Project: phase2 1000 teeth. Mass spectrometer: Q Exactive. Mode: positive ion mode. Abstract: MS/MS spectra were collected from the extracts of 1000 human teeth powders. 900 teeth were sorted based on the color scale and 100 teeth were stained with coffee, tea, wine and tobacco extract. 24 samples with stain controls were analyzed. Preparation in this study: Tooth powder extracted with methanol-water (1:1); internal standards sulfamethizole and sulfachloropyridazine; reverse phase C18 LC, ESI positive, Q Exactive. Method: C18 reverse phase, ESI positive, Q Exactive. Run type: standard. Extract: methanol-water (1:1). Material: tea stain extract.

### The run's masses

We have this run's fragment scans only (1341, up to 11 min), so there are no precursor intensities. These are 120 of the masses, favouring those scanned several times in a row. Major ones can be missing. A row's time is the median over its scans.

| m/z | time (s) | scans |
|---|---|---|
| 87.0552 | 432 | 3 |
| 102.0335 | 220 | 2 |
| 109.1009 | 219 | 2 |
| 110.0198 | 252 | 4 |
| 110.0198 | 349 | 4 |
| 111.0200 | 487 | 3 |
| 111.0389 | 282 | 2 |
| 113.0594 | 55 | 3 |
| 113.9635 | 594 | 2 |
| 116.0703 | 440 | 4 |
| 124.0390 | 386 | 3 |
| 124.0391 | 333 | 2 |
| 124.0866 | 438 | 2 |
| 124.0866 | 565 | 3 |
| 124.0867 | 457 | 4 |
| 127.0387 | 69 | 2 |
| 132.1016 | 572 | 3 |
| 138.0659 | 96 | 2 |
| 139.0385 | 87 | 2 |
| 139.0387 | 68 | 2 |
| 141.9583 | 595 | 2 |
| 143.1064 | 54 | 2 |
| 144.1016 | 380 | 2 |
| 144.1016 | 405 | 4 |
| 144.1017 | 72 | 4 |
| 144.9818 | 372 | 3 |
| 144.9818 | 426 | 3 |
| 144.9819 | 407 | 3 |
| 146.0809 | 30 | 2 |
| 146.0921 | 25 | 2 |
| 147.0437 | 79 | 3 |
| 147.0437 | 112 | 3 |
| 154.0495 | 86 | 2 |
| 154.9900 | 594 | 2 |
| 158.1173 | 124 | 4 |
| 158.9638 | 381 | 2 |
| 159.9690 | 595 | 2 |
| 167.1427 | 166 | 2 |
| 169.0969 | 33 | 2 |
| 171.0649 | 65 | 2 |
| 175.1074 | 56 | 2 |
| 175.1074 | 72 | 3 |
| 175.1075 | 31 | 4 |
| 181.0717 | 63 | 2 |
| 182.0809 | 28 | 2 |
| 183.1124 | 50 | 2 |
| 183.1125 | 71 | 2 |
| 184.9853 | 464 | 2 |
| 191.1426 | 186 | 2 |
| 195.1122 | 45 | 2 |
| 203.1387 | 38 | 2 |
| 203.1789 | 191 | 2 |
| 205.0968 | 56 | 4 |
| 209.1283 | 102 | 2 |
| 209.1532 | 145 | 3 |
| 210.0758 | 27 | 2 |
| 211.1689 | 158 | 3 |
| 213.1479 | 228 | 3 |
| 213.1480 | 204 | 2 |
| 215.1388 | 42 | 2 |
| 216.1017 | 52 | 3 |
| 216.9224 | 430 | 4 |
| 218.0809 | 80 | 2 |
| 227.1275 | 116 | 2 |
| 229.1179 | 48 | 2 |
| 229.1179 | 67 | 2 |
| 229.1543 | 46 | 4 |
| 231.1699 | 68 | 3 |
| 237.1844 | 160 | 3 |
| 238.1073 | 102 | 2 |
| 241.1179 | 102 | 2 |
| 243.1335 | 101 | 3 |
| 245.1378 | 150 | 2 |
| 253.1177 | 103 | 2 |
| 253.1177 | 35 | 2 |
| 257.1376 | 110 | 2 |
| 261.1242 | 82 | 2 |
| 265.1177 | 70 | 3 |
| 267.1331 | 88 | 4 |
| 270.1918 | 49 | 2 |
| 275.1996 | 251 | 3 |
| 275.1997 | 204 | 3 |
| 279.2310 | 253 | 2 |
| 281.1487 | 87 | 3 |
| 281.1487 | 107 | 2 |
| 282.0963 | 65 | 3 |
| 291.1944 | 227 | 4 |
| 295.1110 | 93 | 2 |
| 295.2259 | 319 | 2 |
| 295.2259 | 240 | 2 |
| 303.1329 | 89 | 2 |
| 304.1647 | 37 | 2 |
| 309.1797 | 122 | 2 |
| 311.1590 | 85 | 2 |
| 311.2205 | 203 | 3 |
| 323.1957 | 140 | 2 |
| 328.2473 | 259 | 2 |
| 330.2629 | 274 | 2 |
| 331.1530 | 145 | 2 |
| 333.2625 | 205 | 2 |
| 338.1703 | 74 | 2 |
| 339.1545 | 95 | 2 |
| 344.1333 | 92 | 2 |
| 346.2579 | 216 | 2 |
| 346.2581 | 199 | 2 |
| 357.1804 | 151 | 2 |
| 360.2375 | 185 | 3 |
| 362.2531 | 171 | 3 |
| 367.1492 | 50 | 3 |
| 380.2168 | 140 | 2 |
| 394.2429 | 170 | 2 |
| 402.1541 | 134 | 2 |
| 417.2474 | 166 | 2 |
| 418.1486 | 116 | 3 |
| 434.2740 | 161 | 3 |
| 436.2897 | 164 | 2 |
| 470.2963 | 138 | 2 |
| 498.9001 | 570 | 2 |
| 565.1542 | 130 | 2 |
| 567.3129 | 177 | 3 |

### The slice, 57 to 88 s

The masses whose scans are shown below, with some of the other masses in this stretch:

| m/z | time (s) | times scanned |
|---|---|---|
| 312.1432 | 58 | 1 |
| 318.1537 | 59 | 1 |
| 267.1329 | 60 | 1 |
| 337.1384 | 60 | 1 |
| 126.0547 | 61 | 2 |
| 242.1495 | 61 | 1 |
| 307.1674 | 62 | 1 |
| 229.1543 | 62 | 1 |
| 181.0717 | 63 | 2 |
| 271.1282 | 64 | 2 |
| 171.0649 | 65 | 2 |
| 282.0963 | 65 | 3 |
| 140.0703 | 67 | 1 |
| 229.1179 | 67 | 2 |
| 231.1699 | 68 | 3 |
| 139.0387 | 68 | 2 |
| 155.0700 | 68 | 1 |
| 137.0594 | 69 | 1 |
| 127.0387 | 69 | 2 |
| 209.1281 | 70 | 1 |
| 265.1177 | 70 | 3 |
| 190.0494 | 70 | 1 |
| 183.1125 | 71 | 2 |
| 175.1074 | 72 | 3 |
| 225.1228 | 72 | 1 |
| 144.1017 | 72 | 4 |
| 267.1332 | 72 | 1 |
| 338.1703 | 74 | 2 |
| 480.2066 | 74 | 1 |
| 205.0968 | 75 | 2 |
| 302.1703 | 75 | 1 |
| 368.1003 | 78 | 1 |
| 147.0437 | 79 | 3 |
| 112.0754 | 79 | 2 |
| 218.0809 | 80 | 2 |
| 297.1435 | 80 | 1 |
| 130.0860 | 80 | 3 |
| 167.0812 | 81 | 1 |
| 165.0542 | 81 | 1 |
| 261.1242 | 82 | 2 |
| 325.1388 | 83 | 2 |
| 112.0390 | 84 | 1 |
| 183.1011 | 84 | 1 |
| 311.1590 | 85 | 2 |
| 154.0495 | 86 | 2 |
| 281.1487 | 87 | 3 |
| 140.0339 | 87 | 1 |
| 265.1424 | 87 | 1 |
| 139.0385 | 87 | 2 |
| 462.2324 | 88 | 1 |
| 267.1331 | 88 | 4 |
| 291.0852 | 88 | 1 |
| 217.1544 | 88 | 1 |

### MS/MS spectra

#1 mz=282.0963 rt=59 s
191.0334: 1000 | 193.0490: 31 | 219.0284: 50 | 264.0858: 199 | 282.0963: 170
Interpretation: Composition C13H16NO6+; not identified further.

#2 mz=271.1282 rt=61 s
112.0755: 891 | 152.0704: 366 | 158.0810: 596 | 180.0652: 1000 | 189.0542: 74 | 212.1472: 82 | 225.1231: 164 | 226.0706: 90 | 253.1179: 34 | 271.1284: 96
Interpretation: Fragments: 180.0652 C9H10NO3+, 158.0810 C7H12NO3+, 152.0704 C8H10NO2+, 112.0755 C6H10NO+. C12H19N2O5+; most likely C12H18N2O5 as [M+H]+. No structure assigned.
Structure candidates for C12H18N2O5 [M+H]+, most likely first:
C#CCC(NC(=O)CCC(NCC)C(=O)O)C(=O)O (in silico) (0.13)
C#CCC(NC(=O)CCC(C(=O)O)N(C)C)C(=O)O (in silico) (0.05)
other (0.82)

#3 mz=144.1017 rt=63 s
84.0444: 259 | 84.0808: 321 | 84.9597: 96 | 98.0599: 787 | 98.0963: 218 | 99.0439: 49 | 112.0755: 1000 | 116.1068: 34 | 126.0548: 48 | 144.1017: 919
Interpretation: Assigned ions: 112.0755 C6H10NO+, 98.0599 C5H8NO+, 84.0808 C5H10N+, 84.0444 C4H6NO+. Composition C7H14NO2+; not identified further.

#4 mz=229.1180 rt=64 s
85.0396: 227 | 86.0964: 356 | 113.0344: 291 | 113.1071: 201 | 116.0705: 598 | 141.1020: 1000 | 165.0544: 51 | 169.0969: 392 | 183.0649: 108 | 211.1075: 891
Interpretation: Assigned ions: 211.1075 C10H15N2O3+, 141.1020 C7H13N2O+. C10H17N2O4+; most likely C10H16N2O4 as [M+H]+. No structure assigned. Likely class: Carboxylic acids and derivatives.
Structure candidates for C10H16N2O4 [M+H]+, most likely first:
CC(C)CC1NC(=O)C(CC(=O)O)NC1=O (0.17)
2-(5-butan-2-yl-3,6-dioxopiperazin-2-yl)acetic acid, CCC(C)C1NC(=O)C(CC(=O)O)NC1=O (in silico) (0.04)
other (0.79)

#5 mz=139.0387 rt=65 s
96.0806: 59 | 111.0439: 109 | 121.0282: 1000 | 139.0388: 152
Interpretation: Assigned ions: 121.0282 C7H5O2+, 111.0439 C6H7O2+. Composition C7H7O3+; not identified further.

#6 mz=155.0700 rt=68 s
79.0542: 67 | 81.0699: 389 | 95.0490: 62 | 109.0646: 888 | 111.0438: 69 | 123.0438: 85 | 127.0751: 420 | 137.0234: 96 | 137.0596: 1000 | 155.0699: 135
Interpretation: Fragment formulas: 137.0596 C8H9O2+, 109.0646 C7H9O+. Composition C8H11O3+; not identified further.

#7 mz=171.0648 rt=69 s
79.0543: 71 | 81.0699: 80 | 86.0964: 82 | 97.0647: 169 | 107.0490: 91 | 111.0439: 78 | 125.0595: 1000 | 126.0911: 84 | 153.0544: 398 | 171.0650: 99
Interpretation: Assigned ions: 153.0544 C8H9O3+, 125.0595 C7H9O2+, 97.0647 C6H9O+. C8H11O4+; most likely C8H10O4 as [M+H]+. No structure assigned.

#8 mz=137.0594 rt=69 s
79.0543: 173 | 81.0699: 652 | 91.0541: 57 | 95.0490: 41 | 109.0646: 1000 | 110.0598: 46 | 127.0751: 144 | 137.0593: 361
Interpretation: Peaks explained: 109.0646 C7H9O+, 91.0541 C7H7+, 81.0699 C6H9+, 79.0543 C6H7+. Composition C8H9O2+; not identified further.

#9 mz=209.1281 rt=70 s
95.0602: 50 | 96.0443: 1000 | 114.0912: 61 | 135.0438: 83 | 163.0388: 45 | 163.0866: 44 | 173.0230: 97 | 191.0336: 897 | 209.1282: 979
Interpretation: Peaks explained: 135.0438 C8H7O2+, 114.0912 C6H12NO+, 96.0443 C5H6NO+. Best ion formula, uncertain: C11H17N2O2+.

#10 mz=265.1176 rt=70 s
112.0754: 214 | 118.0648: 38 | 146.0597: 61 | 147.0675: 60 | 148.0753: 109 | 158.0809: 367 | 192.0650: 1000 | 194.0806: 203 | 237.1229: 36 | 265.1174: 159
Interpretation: Assigned product ions: 192.0650 C10H10NO3+, 158.0809 C7H12NO3+, 112.0754 C6H10NO+. Composition C13H17N2O4+; not identified further.

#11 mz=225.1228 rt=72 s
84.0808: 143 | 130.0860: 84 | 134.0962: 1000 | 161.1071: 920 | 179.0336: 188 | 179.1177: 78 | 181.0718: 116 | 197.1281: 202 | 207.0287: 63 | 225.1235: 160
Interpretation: Peaks explained: 197.1281 C10H17N2O2+, 161.1071 C10H13N2+, 134.0962 C9H12N+, 84.0808 C5H10N+. [M+H]+ of C11H16N2O3; best candidate, uncertain: 2-amino-6-(2-formylpyrrol-1-yl)hexanoic acid, NC(CCCCn1cccc1C=O)C(=O)O. Likely class: Carboxylic acids and derivatives.
Structure candidates for C11H16N2O3 [M+H]+, most likely first:
2-amino-6-(2-formylpyrrol-1-yl)hexanoic acid, NC(CCCCn1cccc1C=O)C(=O)O (0.50)
other (0.50)

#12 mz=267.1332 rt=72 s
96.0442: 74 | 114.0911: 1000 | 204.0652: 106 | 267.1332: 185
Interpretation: Fragment formulas: 204.0652 C11H10NO3+, 114.0911 C6H12NO+, 96.0442 C5H6NO+. C13H19N2O4+; most likely C13H18N2O4 as [M+H]+. No structure assigned.

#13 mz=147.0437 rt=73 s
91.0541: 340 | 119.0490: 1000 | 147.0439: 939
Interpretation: Peaks explained: 119.0490 C8H7O+, 91.0541 C7H7+. Composition C9H7O2+; not identified further.

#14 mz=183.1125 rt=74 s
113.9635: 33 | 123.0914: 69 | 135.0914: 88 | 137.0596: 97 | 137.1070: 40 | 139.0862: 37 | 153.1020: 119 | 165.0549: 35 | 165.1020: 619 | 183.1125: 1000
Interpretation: Peaks explained: 165.1020 C9H13N2O+, 153.1020 C8H13N2O+, 137.0596 C8H9O2+, 135.0914 C8H11N2+. C9H15N2O2+; most likely C9H14N2O2 as [M+H]+. No structure assigned.

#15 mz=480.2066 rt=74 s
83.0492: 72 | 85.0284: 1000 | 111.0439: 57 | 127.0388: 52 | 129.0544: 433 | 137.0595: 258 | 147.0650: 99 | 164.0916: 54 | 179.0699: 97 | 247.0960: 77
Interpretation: Peaks explained: 129.0544 C6H9O3+, 85.0284 C4H5O2+. Level 3: C20H30O12 | [M+NH4]+ | Verbasoside or isomer | CC1OC(OC2C(O)C(CO)OC(OCCc3ccc(O)c(O)c3)C2O)C(O)C(O)C1O. (Organooxygen compounds)

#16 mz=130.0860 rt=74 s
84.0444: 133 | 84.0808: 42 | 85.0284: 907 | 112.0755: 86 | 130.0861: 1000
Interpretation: Fragment formulas: 112.0755 C6H10NO+, 85.0284 C4H5O2+, 84.0808 C5H10N+, 84.0444 C4H6NO+. C6H12NO2+; most likely C6H11NO2 as [M+H]+. No structure assigned.

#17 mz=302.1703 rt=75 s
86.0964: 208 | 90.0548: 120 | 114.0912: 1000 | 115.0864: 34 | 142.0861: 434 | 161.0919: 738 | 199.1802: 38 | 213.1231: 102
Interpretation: Fragment formulas: 161.0919 C6H13N2O3+, 114.0912 C6H12NO+. C13H24N3O5+; most likely C13H23N3O5 as [M+H]+. No structure assigned.

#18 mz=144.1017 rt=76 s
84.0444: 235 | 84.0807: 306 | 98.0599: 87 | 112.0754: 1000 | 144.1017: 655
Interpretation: Peaks explained: 112.0754 C6H10NO+, 98.0599 C5H8NO+, 84.0807 C5H10N+, 84.0444 C4H6NO+. Composition C7H14NO2+; not identified further.

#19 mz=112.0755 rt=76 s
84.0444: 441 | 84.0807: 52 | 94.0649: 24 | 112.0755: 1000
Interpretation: Assigned product ions: 94.0649 C6H8N+, 84.0807 C5H10N+, 84.0444 C4H6NO+. Composition C6H10NO+; not identified further.

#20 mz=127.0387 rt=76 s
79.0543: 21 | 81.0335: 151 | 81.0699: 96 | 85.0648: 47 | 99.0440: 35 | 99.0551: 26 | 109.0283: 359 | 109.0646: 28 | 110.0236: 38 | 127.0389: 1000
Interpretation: Peaks explained: 109.0283 C6H5O2+, 99.0440 C5H7O2+, 81.0335 C5H5O+. Composition C6H7O3+; not identified further.

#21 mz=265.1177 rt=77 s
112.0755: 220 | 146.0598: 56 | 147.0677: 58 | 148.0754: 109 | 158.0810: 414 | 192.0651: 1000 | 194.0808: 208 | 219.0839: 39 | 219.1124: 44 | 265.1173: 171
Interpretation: Assigned product ions: 192.0651 C10H10NO3+, 158.0810 C7H12NO3+, 112.0755 C6H10NO+. Composition C13H17N2O4+; not identified further.

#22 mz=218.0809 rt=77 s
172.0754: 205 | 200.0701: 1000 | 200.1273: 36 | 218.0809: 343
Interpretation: Assigned product ions: 200.0701 C12H10NO2+, 172.0754 C11H10NO+. C12H12NO3+; most likely C12H11NO3 as [M+H]+. No structure assigned.

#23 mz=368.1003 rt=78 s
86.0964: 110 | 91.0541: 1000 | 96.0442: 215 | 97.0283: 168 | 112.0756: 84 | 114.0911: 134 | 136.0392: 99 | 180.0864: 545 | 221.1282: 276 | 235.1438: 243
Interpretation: Peaks explained: 180.0864 C6H14NO5+, 97.0283 C5H5O2+, 91.0541 C7H7+. Best ion formula, uncertain: C13H22NO9S+.

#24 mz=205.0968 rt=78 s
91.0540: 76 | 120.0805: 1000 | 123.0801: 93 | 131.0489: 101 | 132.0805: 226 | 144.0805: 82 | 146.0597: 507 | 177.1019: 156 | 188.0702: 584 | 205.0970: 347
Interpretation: Assigned product ions: 188.0702 C11H10NO2+, 177.1019 C10H13N2O+, 146.0597 C9H8NO+, 132.0805 C9H10N+, 131.0489 C9H7O+, 120.0805 C8H10N+. Composition C11H13N2O2+; not identified further.
Structure candidates for C11H12N2O2 [M+H]+, most likely first:
O=C1CNC(=O)C(Cc2ccccc2)N1 (0.25)
other (0.75)

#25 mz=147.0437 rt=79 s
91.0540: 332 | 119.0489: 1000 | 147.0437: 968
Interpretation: Peaks explained: 119.0489 C8H7O+, 91.0540 C7H7+. Composition C9H7O2+; not identified further.

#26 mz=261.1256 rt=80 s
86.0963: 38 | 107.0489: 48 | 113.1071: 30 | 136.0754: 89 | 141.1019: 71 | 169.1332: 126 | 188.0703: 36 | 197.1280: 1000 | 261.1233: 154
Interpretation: Fragments: 197.1280 C10H17N2O2+, 169.1332 C9H17N2O+. C11H21N2O3S+; most likely C11H20N2O3S as [M+H]+. No structure assigned. Likely class: Carboxylic acids and derivatives.

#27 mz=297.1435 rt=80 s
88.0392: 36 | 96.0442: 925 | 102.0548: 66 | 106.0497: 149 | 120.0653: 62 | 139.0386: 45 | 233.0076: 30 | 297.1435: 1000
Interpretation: Peaks explained: 106.0497 C3H8NO3+, 96.0442 C5H6NO+. Best ion formula, uncertain: C14H21N2O5+.

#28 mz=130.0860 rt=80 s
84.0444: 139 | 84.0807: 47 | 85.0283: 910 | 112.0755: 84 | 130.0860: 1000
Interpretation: Fragment formulas: 112.0755 C6H10NO+, 85.0283 C4H5O2+, 84.0444 C4H6NO+. C6H12NO2+; most likely C6H11NO2 as [M+H]+. No structure assigned.

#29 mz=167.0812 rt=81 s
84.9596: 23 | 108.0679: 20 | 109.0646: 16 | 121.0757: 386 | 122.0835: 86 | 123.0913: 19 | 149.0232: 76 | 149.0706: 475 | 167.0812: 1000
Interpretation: Assigned product ions: 149.0706 C8H9N2O+, 121.0757 C7H9N2+. C8H11N2O2+; most likely C8H10N2O2 as [M+H]+. No structure assigned.

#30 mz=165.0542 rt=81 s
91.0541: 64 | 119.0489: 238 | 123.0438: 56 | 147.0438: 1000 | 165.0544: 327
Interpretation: Peaks explained: 147.0438 C9H7O2+, 123.0438 C7H7O2+, 119.0489 C8H7O+, 91.0541 C7H7+. Composition C9H9O3+; not identified further. Likely class: Cinnamic acids and derivatives.

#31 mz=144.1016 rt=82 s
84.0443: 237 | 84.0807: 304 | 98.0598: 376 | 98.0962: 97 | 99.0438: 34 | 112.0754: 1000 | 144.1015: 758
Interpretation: Assigned product ions: 112.0754 C6H10NO+, 98.0598 C5H8NO+, 84.0807 C5H10N+. Composition C7H14NO2+; not identified further.

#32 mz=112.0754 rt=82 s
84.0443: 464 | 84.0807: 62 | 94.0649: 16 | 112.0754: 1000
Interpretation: Composition C6H10NO+; not identified further.

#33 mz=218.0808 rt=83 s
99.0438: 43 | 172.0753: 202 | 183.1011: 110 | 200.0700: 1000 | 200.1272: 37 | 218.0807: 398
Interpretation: C12H12NO3+; most likely C12H11NO3 as [M+H]+. No structure assigned.

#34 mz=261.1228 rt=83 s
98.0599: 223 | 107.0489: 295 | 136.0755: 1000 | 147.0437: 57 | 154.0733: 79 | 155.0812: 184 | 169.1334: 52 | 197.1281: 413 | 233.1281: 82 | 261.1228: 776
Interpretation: Marker ions: 136.0755 tyrosine immonium, 107.0489 hydroxybenzyl. Level 3: C14H16N2O3 | [M+H]+ | cyclo(tyrosyl-prolyl) or isomer | O=C1C(Cc2ccc(O)cc2)N=C(O)C2CCCN12

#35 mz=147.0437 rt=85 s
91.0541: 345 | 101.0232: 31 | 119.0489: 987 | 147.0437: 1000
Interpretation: Peaks explained: 119.0489 C8H7O+, 91.0541 C7H7+. Composition C9H7O2+; not identified further.

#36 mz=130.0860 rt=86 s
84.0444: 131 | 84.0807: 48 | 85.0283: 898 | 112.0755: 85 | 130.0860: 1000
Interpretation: Assigned ions: 112.0755 C6H10NO+, 85.0283 C4H5O2+, 84.0444 C4H6NO+. C6H12NO2+; most likely C6H11NO2 as [M+H]+. No structure assigned.

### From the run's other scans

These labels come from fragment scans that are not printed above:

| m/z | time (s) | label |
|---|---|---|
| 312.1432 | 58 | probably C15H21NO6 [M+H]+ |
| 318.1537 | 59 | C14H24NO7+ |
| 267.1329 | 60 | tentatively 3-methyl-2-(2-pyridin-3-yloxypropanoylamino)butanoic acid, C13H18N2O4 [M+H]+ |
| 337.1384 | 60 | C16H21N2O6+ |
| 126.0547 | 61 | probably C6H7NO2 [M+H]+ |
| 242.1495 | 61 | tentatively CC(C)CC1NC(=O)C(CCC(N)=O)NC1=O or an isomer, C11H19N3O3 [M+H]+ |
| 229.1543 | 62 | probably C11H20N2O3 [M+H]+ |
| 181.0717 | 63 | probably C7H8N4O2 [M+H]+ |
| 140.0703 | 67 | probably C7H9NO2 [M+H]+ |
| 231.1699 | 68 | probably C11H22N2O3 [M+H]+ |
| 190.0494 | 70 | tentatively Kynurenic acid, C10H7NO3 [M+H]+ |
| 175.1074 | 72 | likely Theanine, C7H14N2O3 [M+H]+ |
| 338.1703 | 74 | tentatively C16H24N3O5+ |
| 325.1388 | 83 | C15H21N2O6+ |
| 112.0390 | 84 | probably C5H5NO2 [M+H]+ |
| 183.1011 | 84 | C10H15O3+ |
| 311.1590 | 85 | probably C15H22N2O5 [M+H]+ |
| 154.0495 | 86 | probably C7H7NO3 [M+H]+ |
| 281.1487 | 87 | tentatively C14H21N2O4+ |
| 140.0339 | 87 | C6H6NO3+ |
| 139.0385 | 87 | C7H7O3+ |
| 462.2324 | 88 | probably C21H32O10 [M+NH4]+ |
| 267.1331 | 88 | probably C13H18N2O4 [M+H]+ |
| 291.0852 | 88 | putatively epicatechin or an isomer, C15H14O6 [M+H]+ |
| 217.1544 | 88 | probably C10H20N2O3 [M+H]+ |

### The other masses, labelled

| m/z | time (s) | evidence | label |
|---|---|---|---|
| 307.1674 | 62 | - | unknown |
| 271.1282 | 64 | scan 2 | probably C12H18N2O5 [M+H]+ |
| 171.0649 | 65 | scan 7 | probably C8H10O4 [M+H]+ |
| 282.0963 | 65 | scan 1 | C13H16NO6+ |
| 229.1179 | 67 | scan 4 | probably C10H16N2O4 [M+H]+ |
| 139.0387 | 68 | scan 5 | C7H7O3+ |
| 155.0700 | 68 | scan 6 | C8H11O3+ |
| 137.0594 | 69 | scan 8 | C8H9O2+ |
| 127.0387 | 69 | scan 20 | C6H7O3+ |
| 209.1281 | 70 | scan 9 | tentatively C11H17N2O2+ |
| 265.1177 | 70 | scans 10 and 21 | C13H17N2O4+ |
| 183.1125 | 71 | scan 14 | probably C9H14N2O2 [M+H]+ |
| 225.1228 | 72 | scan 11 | tentatively 2-amino-6-(2-formylpyrrol-1-yl)hexanoic acid, C11H16N2O3 [M+H]+ |
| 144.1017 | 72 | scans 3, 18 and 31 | C7H14NO2+ |
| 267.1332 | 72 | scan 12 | probably C13H18N2O4 [M+H]+ |
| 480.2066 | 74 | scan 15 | tentatively Verbasoside or an isomer, C20H30O12 [M+NH4]+ |
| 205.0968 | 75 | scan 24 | C11H13N2O2+ |
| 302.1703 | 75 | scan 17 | probably C13H23N3O5 [M+H]+ |
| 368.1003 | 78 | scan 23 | tentatively C13H22NO9S+ |
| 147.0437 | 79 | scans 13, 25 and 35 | C9H7O2+ |
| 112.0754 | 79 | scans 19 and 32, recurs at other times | C6H10NO+ (perhaps background, or a peak's tail) |
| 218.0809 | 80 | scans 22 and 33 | probably C12H11NO3 [M+H]+ |
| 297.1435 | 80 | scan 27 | tentatively C14H21N2O5+ |
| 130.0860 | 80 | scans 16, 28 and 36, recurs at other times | probably C6H11NO2 [M+H]+ (perhaps background, or a peak's tail) |
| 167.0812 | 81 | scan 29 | probably C8H10N2O2 [M+H]+ |
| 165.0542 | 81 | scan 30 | C9H9O3+ |
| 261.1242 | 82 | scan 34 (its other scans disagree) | tentatively cyclo(tyrosyl-prolyl) or an isomer, C14H16N2O3 [M+H]+ |
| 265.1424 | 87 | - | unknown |